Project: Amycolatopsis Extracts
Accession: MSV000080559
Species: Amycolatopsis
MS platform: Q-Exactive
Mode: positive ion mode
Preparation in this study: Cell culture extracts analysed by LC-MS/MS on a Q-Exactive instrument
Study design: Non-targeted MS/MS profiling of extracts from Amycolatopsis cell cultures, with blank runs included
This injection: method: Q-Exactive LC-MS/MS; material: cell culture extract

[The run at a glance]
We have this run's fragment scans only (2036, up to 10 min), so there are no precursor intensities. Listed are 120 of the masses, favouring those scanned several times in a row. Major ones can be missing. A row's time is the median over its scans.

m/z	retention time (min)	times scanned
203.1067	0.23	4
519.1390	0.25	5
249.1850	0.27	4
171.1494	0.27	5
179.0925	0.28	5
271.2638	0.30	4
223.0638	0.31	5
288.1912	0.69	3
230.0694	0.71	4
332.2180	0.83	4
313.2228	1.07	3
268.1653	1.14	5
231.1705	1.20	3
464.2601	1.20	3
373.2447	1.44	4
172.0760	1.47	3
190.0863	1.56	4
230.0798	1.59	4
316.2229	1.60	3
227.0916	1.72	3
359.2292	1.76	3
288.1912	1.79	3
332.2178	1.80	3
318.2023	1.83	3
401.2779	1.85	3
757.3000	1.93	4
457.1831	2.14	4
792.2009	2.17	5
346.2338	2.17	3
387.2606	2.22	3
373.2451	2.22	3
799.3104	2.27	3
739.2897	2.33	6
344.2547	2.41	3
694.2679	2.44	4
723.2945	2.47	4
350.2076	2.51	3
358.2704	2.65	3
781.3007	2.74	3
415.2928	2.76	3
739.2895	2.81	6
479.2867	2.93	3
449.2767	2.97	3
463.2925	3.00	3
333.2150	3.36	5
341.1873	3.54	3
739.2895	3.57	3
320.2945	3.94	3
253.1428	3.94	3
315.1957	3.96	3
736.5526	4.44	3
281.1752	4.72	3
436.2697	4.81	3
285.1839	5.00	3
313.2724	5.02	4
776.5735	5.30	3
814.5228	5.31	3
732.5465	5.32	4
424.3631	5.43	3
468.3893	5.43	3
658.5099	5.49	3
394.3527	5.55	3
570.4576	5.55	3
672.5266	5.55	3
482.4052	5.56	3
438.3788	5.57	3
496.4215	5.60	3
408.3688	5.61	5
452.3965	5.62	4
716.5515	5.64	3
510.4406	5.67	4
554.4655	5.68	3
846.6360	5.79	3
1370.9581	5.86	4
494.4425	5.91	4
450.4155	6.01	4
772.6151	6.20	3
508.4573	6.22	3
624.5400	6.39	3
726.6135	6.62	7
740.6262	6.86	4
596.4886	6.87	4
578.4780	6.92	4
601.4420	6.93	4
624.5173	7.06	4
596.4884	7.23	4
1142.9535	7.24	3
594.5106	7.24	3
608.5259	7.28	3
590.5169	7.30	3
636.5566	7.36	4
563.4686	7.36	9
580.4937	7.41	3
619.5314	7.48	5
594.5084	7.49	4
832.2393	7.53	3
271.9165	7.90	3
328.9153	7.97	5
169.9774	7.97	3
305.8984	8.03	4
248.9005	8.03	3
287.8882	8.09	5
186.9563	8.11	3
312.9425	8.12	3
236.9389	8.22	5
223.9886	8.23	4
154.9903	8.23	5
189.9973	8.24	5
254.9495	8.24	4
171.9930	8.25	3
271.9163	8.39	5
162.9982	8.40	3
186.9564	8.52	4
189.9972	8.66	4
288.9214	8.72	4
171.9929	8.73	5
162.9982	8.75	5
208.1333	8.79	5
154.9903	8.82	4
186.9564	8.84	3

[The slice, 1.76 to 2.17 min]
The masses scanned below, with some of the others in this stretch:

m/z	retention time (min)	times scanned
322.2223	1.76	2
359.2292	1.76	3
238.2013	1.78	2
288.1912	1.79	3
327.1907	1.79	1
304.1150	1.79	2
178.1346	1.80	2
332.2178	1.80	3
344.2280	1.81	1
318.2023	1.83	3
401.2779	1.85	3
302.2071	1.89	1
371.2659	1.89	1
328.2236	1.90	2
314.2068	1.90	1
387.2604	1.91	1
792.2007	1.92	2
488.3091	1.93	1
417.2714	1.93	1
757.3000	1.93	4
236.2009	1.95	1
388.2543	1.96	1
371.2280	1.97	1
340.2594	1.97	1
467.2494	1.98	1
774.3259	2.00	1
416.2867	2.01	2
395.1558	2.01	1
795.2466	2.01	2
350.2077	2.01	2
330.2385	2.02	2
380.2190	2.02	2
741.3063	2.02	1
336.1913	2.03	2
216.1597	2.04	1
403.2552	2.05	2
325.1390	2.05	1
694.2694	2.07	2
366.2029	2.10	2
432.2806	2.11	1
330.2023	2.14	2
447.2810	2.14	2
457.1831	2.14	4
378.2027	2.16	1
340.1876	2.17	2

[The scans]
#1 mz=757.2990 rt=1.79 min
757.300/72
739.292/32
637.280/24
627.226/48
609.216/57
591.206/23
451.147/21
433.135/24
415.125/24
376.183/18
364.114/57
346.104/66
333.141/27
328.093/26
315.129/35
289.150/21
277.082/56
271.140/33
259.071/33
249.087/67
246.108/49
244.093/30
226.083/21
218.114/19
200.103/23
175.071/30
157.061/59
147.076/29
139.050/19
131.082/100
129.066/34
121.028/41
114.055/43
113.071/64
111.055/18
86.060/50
Ion C30H45N8O15+, likely [M+H]+ of C30H44N8O15; structure open. Likely class: Carboxylic acids and derivatives.
Assigned peaks:
  757.300 = C30H45N8O15+ precursor
  739.292 = C30H43N8O14+ loss of H2O
  277.082 = C13H13N2O5+
  259.071 = C13H11N2O4+
  249.087 = C12H13N2O4+
  246.108 = C9H16N3O5+
  244.093 = C9H14N3O5+
  200.103 = C8H14N3O3+
  175.071 = C6H11N2O4+
  157.061 = C6H9N2O3+
  147.076 = C5H11N2O3+
  139.050 = C6H7N2O2+
  131.082 = C5H11N2O2+
  129.066 = C5H9N2O2+
  121.028 = C7H5O2+
  114.055 = C5H8NO2+
  113.071 = C5H9N2O+
  111.055 = C5H7N2O+
  86.060 = C4H8NO+

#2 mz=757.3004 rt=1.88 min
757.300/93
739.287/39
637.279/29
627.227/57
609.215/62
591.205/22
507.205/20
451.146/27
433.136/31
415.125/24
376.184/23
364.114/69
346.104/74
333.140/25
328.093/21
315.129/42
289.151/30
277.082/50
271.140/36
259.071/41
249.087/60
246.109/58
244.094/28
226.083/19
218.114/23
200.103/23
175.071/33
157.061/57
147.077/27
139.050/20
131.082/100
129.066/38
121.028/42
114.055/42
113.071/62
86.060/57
Ion C30H45N8O15+, likely [M+H]+ of C30H44N8O15; structure open. Likely class: Carboxylic acids and derivatives.
Assigned peaks:
  757.300 = C30H45N8O15+ precursor
  739.287 = C30H43N8O14+ loss of H2O
  328.093 = C16H14N3O5+
  277.082 = C13H13N2O5+
  259.071 = C13H11N2O4+
  249.087 = C12H13N2O4+
  246.109 = C9H16N3O5+
  218.114 = C8H16N3O4+
  200.103 = C8H14N3O3+
  175.071 = C6H11N2O4+
  157.061 = C6H9N2O3+
  147.077 = C5H11N2O3+
  139.050 = C6H7N2O2+
  131.082 = C5H11N2O2+
  129.066 = C5H9N2O2+
  121.028 = C7H5O2+
  114.055 = C5H8NO2+
  113.071 = C5H9N2O+
  86.060 = C4H8NO+

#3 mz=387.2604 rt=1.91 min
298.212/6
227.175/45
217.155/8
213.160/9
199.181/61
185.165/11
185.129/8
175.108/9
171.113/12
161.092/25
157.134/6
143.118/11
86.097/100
Ion C18H35N4O5+, likely [M+H]+ of C18H34N4O5; structure open. Likely class: Polypeptides.
Assigned peaks:
  298.212 = C15H28N3O3+ loss of C3H7NO2
  227.175 = C12H23N2O2+ loss of C6H12N2O3
  217.155 = C10H21N2O3+ loss of C8H14N2O2
  213.160 = C11H21N2O2+ loss of C7H14N2O3
  199.181 = C11H23N2O+ loss of C7H12N2O4
  185.165 = C10H21N2O+
  185.129 = C9H17N2O2+
  175.108 = C7H15N2O3+
  171.113 = C8H15N2O2+
  161.092 = C6H13N2O3+
  157.134 = C8H17N2O+
  143.118 = C7H15N2O+
  86.097 = C5H12N+

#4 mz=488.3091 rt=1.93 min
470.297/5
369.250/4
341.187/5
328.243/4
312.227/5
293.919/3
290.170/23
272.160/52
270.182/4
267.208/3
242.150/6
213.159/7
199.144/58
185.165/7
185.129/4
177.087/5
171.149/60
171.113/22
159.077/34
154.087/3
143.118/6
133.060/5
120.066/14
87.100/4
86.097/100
Ion formula probably C22H42N5O7+.
Assigned peaks:
  470.297 = C22H40N5O6+ loss of H2O
  369.250 = C18H33N4O4+ loss of C4H9NO3
  341.187 = C20H25N2O3+
  272.160 = C12H22N3O4+
  270.182 = C13H24N3O3+
  242.150 = C11H20N3O3+
  213.159 = C11H21N2O2+
  199.144 = C10H19N2O2+
  185.165 = C10H21N2O+
  177.087 = C6H13N2O4+
  171.149 = C9H19N2O+
  171.113 = C8H15N2O2+
  159.077 = C6H11N2O3+
  143.118 = C7H15N2O+
  133.060 = C4H9N2O3+
  120.066 = C4H10NO3+
  86.097 = C5H12N+

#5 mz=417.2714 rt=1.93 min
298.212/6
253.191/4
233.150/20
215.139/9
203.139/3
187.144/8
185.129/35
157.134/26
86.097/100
Ion C19H37N4O6+, likely [M+H]+ of C19H36N4O6; structure open. Likely class: Polypeptides.
Assigned peaks:
  298.212 = C15H28N3O3+ loss of C4H9NO3
  253.191 = C14H25N2O2+ loss of C5H12N2O4
  233.150 = C10H21N2O4+ loss of C9H16N2O2
  215.139 = C10H19N2O3+
  187.144 = C9H19N2O2+
  185.129 = C9H17N2O2+
  157.134 = C8H17N2O+
  86.097 = C5H12N+

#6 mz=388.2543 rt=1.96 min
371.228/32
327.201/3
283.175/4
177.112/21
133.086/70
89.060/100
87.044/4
C16H34O9, seen as [M+NH4]+; assigned to Octaethylene glycol, OCCOCCOCCOCCOCCOCCOCCOCCO. Likely class: Organooxygen compounds.
Assigned peaks:
  371.228 = C16H35O9+ loss of NH3
  177.112 = C8H17O4+ (*CCOCCOCCOCCO)
  133.086 = C6H13O3+ (*CCOCCOCCO)
  89.060 = C4H9O2+ (*CCOCCO)
  87.044 = C4H7O2+
Structure candidates for C16H34O9 [M+NH4]+, most likely first:
  Octaethylene glycol, OCCOCCOCCOCCOCCOCCOCCOCCO: 92%
  something else: 8%

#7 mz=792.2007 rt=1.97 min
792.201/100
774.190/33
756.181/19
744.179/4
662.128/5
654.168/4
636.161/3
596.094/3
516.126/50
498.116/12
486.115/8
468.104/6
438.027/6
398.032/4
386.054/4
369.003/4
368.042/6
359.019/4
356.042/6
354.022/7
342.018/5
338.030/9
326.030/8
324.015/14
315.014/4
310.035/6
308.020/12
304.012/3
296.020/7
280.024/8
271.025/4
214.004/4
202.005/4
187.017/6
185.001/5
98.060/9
Losses from the precursor: H2O to 774.190, 2 H2O to 756.181.

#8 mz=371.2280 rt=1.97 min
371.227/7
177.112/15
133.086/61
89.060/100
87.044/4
Comes out with scan 6, and together they fit one molecule, C16H34O9, as [M+NH4]+ there and [M+H]+ here. The ion is then C16H35O9+.
Assigned peaks:
  371.227 = C16H35O9+ precursor
  177.112 = C8H17O4+ loss of C8H18O5
  133.086 = C6H13O3+
  89.060 = C4H9O2+
  87.044 = C4H7O2+

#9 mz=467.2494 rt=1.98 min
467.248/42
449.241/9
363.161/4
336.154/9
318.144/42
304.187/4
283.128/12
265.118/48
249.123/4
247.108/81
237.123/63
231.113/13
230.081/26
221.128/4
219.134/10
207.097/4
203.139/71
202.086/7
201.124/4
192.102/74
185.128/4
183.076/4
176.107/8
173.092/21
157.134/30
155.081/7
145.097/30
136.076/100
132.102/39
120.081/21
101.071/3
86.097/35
Ion C22H35N4O7+, likely [M+H]+ of C22H34N4O7; structure open.
Assigned peaks:
  467.248 = C22H35N4O7+ precursor
  449.241 = C22H33N4O6+ loss of H2O
  336.154 = C16H22N3O5+ loss of C6H13NO2
  318.144 = C16H20N3O4+ loss of C6H15NO3
  283.128 = C13H19N2O5+ loss of C9H16N2O2
  265.118 = C13H17N2O4+
  247.108 = C13H15N2O3+
  237.123 = C12H17N2O3+
  231.113 = C13H15N2O2+
  230.081 = C13H12NO3+
  219.134 = C9H19N2O4+
  203.139 = C9H19N2O3+
  202.086 = C12H12NO2+
  201.124 = C9H17N2O3+
  192.102 = C11H14NO2+
  185.128 = C9H17N2O2+
  176.107 = C11H14NO+
  173.092 = C7H13N2O3+
  157.134 = C8H17N2O+
  155.081 = C7H11N2O2+
  145.097 = C6H13N2O2+
  136.076 = C8H10NO+
  132.102 = C6H14NO2+
  120.081 = C8H10N+
  86.097 = C5H12N+

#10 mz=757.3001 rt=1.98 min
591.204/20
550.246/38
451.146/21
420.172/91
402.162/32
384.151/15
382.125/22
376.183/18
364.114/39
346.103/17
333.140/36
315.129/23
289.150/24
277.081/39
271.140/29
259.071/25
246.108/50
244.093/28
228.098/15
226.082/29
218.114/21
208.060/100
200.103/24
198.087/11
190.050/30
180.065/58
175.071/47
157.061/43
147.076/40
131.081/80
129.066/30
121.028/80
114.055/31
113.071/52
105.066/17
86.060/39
Ion C30H45N8O15+, likely [M+H]+ of C30H44N8O15; structure open. Likely class: Carboxylic acids and derivatives.
Assigned peaks:
  289.150 = C11H21N4O5+
  277.081 = C13H13N2O5+
  259.071 = C13H11N2O4+
  246.108 = C9H16N3O5+
  244.093 = C9H14N3O5+
  228.098 = C9H14N3O4+
  226.082 = C9H12N3O4+
  218.114 = C8H16N3O4+
  208.060 = C10H10NO4+
  200.103 = C8H14N3O3+
  198.087 = C8H12N3O3+
  190.050 = C10H8NO3+
  180.065 = C9H10NO3+
  175.071 = C6H11N2O4+
  157.061 = C6H9N2O3+
  147.076 = C5H11N2O3+
  131.081 = C5H11N2O2+
  129.066 = C5H9N2O2+
  121.028 = C7H5O2+
  114.055 = C5H8NO2+
  113.071 = C5H9N2O+
  105.066 = C3H9N2O2+
  86.060 = C4H8NO+

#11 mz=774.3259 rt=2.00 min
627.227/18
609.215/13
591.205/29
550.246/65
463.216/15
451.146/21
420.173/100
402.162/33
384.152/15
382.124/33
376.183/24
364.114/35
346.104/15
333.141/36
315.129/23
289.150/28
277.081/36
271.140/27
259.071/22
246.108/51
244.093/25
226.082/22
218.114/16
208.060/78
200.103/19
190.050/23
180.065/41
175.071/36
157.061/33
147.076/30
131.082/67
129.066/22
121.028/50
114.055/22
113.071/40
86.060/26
This mass peaks at the same time as that of scan 1, and the two masses fit one molecule, C30H44N8O15, as [M+H]+ there and [M+NH4]+ here. The ion is then C30H48N9O15+.
Assigned peaks:
  289.150 = C11H21N4O5+
  277.081 = C13H13N2O5+
  259.071 = C13H11N2O4+
  246.108 = C9H16N3O5+
  244.093 = C9H14N3O5+
  226.082 = C9H12N3O4+
  218.114 = C8H16N3O4+
  208.060 = C10H10NO4+
  200.103 = C8H14N3O3+
  190.050 = C10H8NO3+
  180.065 = C9H10NO3+
  175.071 = C6H11N2O4+
  157.061 = C6H9N2O3+
  147.076 = C5H11N2O3+
  131.082 = C5H11N2O2+
  129.066 = C5H9N2O2+
  121.028 = C7H5O2+
  114.055 = C5H8NO2+
  113.071 = C5H9N2O+
  86.060 = C4H8NO+

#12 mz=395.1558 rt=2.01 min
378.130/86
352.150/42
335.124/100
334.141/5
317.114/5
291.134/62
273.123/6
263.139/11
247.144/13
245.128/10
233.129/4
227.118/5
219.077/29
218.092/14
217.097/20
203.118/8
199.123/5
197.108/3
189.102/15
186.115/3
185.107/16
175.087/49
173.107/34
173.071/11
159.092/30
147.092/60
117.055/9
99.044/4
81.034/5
Ion C17H23N4O7+, likely [M+H]+ of C17H22N4O7; structure open.
Assigned peaks:
  378.130 = C17H20N3O7+ loss of NH3
  352.150 = C16H22N3O6+ loss of HNCO
  335.124 = C16H19N2O6+ loss of CH4N2O
  334.141 = C16H20N3O5+ loss of CH3NO2
  317.114 = C16H17N2O5+ loss of CH6N2O2
  291.134 = C15H19N2O4+ loss of C2H4N2O3
  273.123 = C15H17N2O3+ loss of C2H6N2O4
  263.139 = C14H19N2O3+ loss of C3H4N2O4
  247.144 = C14H19N2O2+ loss of C3H4N2O5
  245.128 = C14H17N2O2+ loss of C3H6N2O5
  227.118 = C14H15N2O+ loss of C3H8N2O6
  219.077 = C11H11N2O3+ loss of C6H12N2O4
  218.092 = C11H12N3O2+ loss of C6H11NO5
  217.097 = C12H13N2O2+ loss of C5H10N2O5
  203.118 = C12H15N2O+ loss of C5H8N2O6
  199.123 = C13H15N2+ loss of C4H8N2O7
  189.102 = C11H13N2O+
  185.107 = C12H13N2+
  175.087 = C10H11N2O+
  173.107 = C11H13N2+
  173.071 = C10H9N2O+
  159.092 = C10H11N2+
  147.092 = C9H11N2+
  117.055 = C5H9O3+
  99.044 = C5H7O2+
  81.034 = C5H5O+
Structure candidates for C17H22N4O7 [M+H]+, most likely first:
  Cc1cc2nc(C(=O)NC(N)=O)c(=O)n(CC(O)C(O)C(O)CO)c2cc1C (in silico): 11%
  something else: 89%

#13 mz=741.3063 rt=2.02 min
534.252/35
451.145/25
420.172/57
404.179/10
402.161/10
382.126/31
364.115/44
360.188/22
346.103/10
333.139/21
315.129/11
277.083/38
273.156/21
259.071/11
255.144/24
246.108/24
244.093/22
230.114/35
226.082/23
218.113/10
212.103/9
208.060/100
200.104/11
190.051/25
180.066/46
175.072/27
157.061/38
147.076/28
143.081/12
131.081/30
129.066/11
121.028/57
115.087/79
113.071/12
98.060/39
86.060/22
Low-mass fragments fit 147.076 C5H11N2O3+, 143.081 C6H11N2O2+, 131.081 C5H11N2O2+, 129.066 C5H9N2O2+, 115.087 C5H11N2O+, 113.071 C5H9N2O+, 86.060 C4H8NO+.

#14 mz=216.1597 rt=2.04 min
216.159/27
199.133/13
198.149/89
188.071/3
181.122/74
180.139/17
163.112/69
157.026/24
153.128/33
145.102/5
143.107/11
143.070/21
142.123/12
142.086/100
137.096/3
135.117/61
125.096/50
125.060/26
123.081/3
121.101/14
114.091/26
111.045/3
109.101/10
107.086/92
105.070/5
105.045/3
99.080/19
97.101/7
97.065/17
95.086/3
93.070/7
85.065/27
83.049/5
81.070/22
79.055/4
Composition C11H22NO3+; not identified further.
Assigned peaks:
  216.159 = C11H22NO3+ precursor
  199.133 = C11H19O3+ loss of NH3
  198.149 = C11H20NO2+ loss of H2O
  181.122 = C11H17O2+ loss of H2O + NH3
  180.139 = C11H18NO+ loss of 2 H2O
  163.112 = C11H15O+ loss of 2 H2O + NH3
  153.128 = C10H17O+ loss of CH5NO2
  145.102 = C11H13+
  143.107 = C8H15O2+ loss of C3H7NO
  143.070 = C7H11O3+ loss of C4H11N
  142.123 = C8H16NO+ loss of C3H6O2
  142.086 = C7H12NO2+ loss of C4H10O
  135.117 = C10H15+
  125.096 = C8H13O+ loss of C3H9NO2
  121.101 = C9H13+
  114.091 = C6H12NO+ loss of C5H10O2
  109.101 = C8H13+ loss of C3H9NO3
  107.086 = C8H11+
  105.070 = C8H9+
  99.080 = C6H11O+ loss of C5H11NO2
  97.101 = C7H13+ loss of C4H9NO3
  97.065 = C6H9O+ loss of C5H13NO2
  93.070 = C7H9+
  85.065 = C5H9O+ loss of C6H13NO2
  83.049 = C5H7O+ loss of C6H15NO2
  81.070 = C6H9+ loss of C5H13NO3
  79.055 = C6H7+

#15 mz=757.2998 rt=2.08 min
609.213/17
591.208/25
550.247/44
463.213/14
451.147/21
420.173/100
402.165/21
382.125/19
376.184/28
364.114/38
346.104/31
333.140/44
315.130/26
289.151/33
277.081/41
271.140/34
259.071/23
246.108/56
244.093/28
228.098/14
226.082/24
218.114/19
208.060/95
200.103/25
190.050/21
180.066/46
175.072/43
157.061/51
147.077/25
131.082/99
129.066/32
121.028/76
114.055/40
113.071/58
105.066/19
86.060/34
Ion C30H45N8O15+, likely [M+H]+ of C30H44N8O15; structure open. Likely class: Carboxylic acids and derivatives.
Assigned peaks:
  376.184 = C14H26N5O7+
  289.151 = C11H21N4O5+
  259.071 = C13H11N2O4+
  246.108 = C9H16N3O5+
  244.093 = C9H14N3O5+
  228.098 = C9H14N3O4+
  226.082 = C9H12N3O4+
  218.114 = C8H16N3O4+
  208.060 = C10H10NO4+
  200.103 = C8H14N3O3+
  190.050 = C10H8NO3+
  180.066 = C9H10NO3+
  175.072 = C6H11N2O4+
  157.061 = C6H9N2O3+
  147.077 = C5H11N2O3+
  131.082 = C5H11N2O2+
  129.066 = C5H9N2O2+
  121.028 = C7H5O2+
  114.055 = C5H8NO2+
  113.071 = C5H9N2O+
  105.066 = C3H9N2O2+
  86.060 = C4H8NO+

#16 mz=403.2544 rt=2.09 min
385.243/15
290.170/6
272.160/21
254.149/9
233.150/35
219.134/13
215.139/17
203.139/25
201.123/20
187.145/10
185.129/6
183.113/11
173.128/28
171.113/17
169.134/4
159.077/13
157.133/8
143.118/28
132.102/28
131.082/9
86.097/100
Ion C18H35N4O6+, likely [M+H]+ of C18H34N4O6; structure open. Likely class: Polypeptides.
Assigned peaks:
  385.243 = C18H33N4O5+ loss of H2O
  272.160 = C12H22N3O4+ loss of C6H13NO2
  254.149 = C12H20N3O3+ loss of C6H15NO3
  233.150 = C10H21N2O4+ loss of C8H14N2O2
  219.134 = C9H19N2O4+ loss of C9H16N2O2
  215.139 = C10H19N2O3+ loss of C8H16N2O3
  203.139 = C9H19N2O3+
  201.123 = C9H17N2O3+
  187.145 = C9H19N2O2+
  185.129 = C9H17N2O2+
  183.113 = C9H15N2O2+
  173.128 = C8H17N2O2+
  171.113 = C8H15N2O2+
  159.077 = C6H11N2O3+
  157.133 = C8H17N2O+
  143.118 = C7H15N2O+
  132.102 = C6H14NO2+
  131.082 = C5H11N2O2+
  86.097 = C5H12N+

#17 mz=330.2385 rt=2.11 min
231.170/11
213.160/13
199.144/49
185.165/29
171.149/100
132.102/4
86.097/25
Ion C16H32N3O4+, likely [M+H]+ of C16H31N3O4; structure open.
Assigned peaks:
  231.170 = C11H23N2O3+ loss of C5H9NO
  213.160 = C11H21N2O2+ loss of C5H11NO2
  199.144 = C10H19N2O2+ loss of C6H13NO2
  185.165 = C10H21N2O+ loss of C6H11NO3
  171.149 = C9H19N2O+ loss of C7H13NO3
  132.102 = C6H14NO2+ loss of C10H18N2O2
  86.097 = C5H12N+
Structure candidates for C16H31N3O4 [M+H]+, most likely first:
  Val-Val-Ile, CCC(C)C(NC(=O)C(NC(=O)C(N)C(C)C)C(C)C)C(=O)O: 23%
  Val-Val-Leu, CC(C)CC(NC(=O)C(NC(=O)C(N)C(C)C)C(C)C)C(=O)O: 16%
  something else: 61%

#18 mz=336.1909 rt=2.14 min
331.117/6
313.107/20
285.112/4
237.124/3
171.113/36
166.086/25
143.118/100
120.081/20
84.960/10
Ion C17H26N3O4+, likely [M+H]+ of C17H25N3O4; structure open.
Assigned peaks:
  171.113 = C8H15N2O2+ loss of C9H11NO2
  166.086 = C9H12NO2+ loss of C8H14N2O2
  143.118 = C7H15N2O+ loss of C10H11NO3
  120.081 = C8H10N+
Structure candidates for C17H25N3O4 [M+H]+, most likely first:
  Gly-Leu-Phe, CC(C)CC(NC(=O)CN)C(=O)NC(Cc1ccccc1)C(=O)O: 20%
  Leu-Gly-Phe, CC(C)CC(N)C(=O)NCC(=O)NC(Cc1ccccc1)C(=O)O: 5%
  Val-Ala-Phe, CC(NC(=O)C(N)C(C)C)C(=O)NC(Cc1ccccc1)C(=O)O: 4%
  something else: 71%

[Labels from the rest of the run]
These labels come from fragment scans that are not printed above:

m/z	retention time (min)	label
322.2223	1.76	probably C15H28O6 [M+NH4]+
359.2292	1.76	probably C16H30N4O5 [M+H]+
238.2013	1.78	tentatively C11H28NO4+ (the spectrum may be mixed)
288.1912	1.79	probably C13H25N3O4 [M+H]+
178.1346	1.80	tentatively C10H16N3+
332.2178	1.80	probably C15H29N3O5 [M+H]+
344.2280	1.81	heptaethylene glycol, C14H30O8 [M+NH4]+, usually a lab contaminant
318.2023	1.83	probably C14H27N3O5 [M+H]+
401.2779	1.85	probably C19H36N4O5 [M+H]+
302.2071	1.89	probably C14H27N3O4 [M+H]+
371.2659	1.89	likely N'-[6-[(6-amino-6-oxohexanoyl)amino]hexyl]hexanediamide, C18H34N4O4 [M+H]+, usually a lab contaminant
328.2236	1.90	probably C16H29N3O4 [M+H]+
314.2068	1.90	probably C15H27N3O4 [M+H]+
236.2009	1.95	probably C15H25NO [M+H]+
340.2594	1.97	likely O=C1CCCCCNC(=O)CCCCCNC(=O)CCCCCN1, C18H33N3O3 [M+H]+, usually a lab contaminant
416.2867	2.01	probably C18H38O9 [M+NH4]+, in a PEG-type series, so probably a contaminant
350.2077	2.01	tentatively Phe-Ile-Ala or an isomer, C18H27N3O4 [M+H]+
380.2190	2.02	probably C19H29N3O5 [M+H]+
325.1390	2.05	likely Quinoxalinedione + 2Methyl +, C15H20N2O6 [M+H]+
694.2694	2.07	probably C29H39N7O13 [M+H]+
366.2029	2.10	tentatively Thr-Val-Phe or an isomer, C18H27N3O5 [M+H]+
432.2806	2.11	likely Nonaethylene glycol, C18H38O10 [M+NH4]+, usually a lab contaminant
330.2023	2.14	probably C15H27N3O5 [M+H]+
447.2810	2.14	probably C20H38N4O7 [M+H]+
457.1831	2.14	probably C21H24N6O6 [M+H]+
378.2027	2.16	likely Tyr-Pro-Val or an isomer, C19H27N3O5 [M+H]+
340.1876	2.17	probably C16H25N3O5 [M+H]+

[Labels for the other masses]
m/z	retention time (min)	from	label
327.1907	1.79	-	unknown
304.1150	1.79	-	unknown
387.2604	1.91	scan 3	probably C18H34N4O5 [M+H]+
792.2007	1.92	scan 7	unknown
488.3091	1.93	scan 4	tentatively C22H42N5O7+
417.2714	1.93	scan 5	probably C19H36N4O6 [M+H]+
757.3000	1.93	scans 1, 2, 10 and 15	probably C30H44N8O15 [M+H]+
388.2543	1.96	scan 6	Octaethylene glycol, C16H34O9 [M+NH4]+, usually a lab contaminant
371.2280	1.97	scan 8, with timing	probably [M+H]+ of the molecule that gives 388.2543 (Octaethylene glycol), usually a lab contaminant
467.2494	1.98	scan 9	probably C22H34N4O7 [M+H]+
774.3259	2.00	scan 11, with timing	probably [M+NH4]+ of the molecule that gives 757.3000 (C30H44N8O15)
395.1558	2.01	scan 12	probably C17H22N4O7 [M+H]+
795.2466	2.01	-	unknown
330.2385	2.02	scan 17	probably C16H31N3O4 [M+H]+
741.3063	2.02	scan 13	unknown
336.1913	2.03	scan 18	probably C17H25N3O4 [M+H]+
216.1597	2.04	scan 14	C11H22NO3+
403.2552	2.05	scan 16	probably C18H34N4O6 [M+H]+

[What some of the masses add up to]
- At 1.93 min, 2 masses probably come from one molecule, C30H44N8O15: 757.3000 [M+H]+ and 774.3259 [M+NH4]+.
- At 1.96 min, 2 masses probably come from one molecule, Octaethylene glycol (C16H34O9), usually a lab contaminant: 388.2543 [M+NH4]+ and 371.2280 [M+H]+.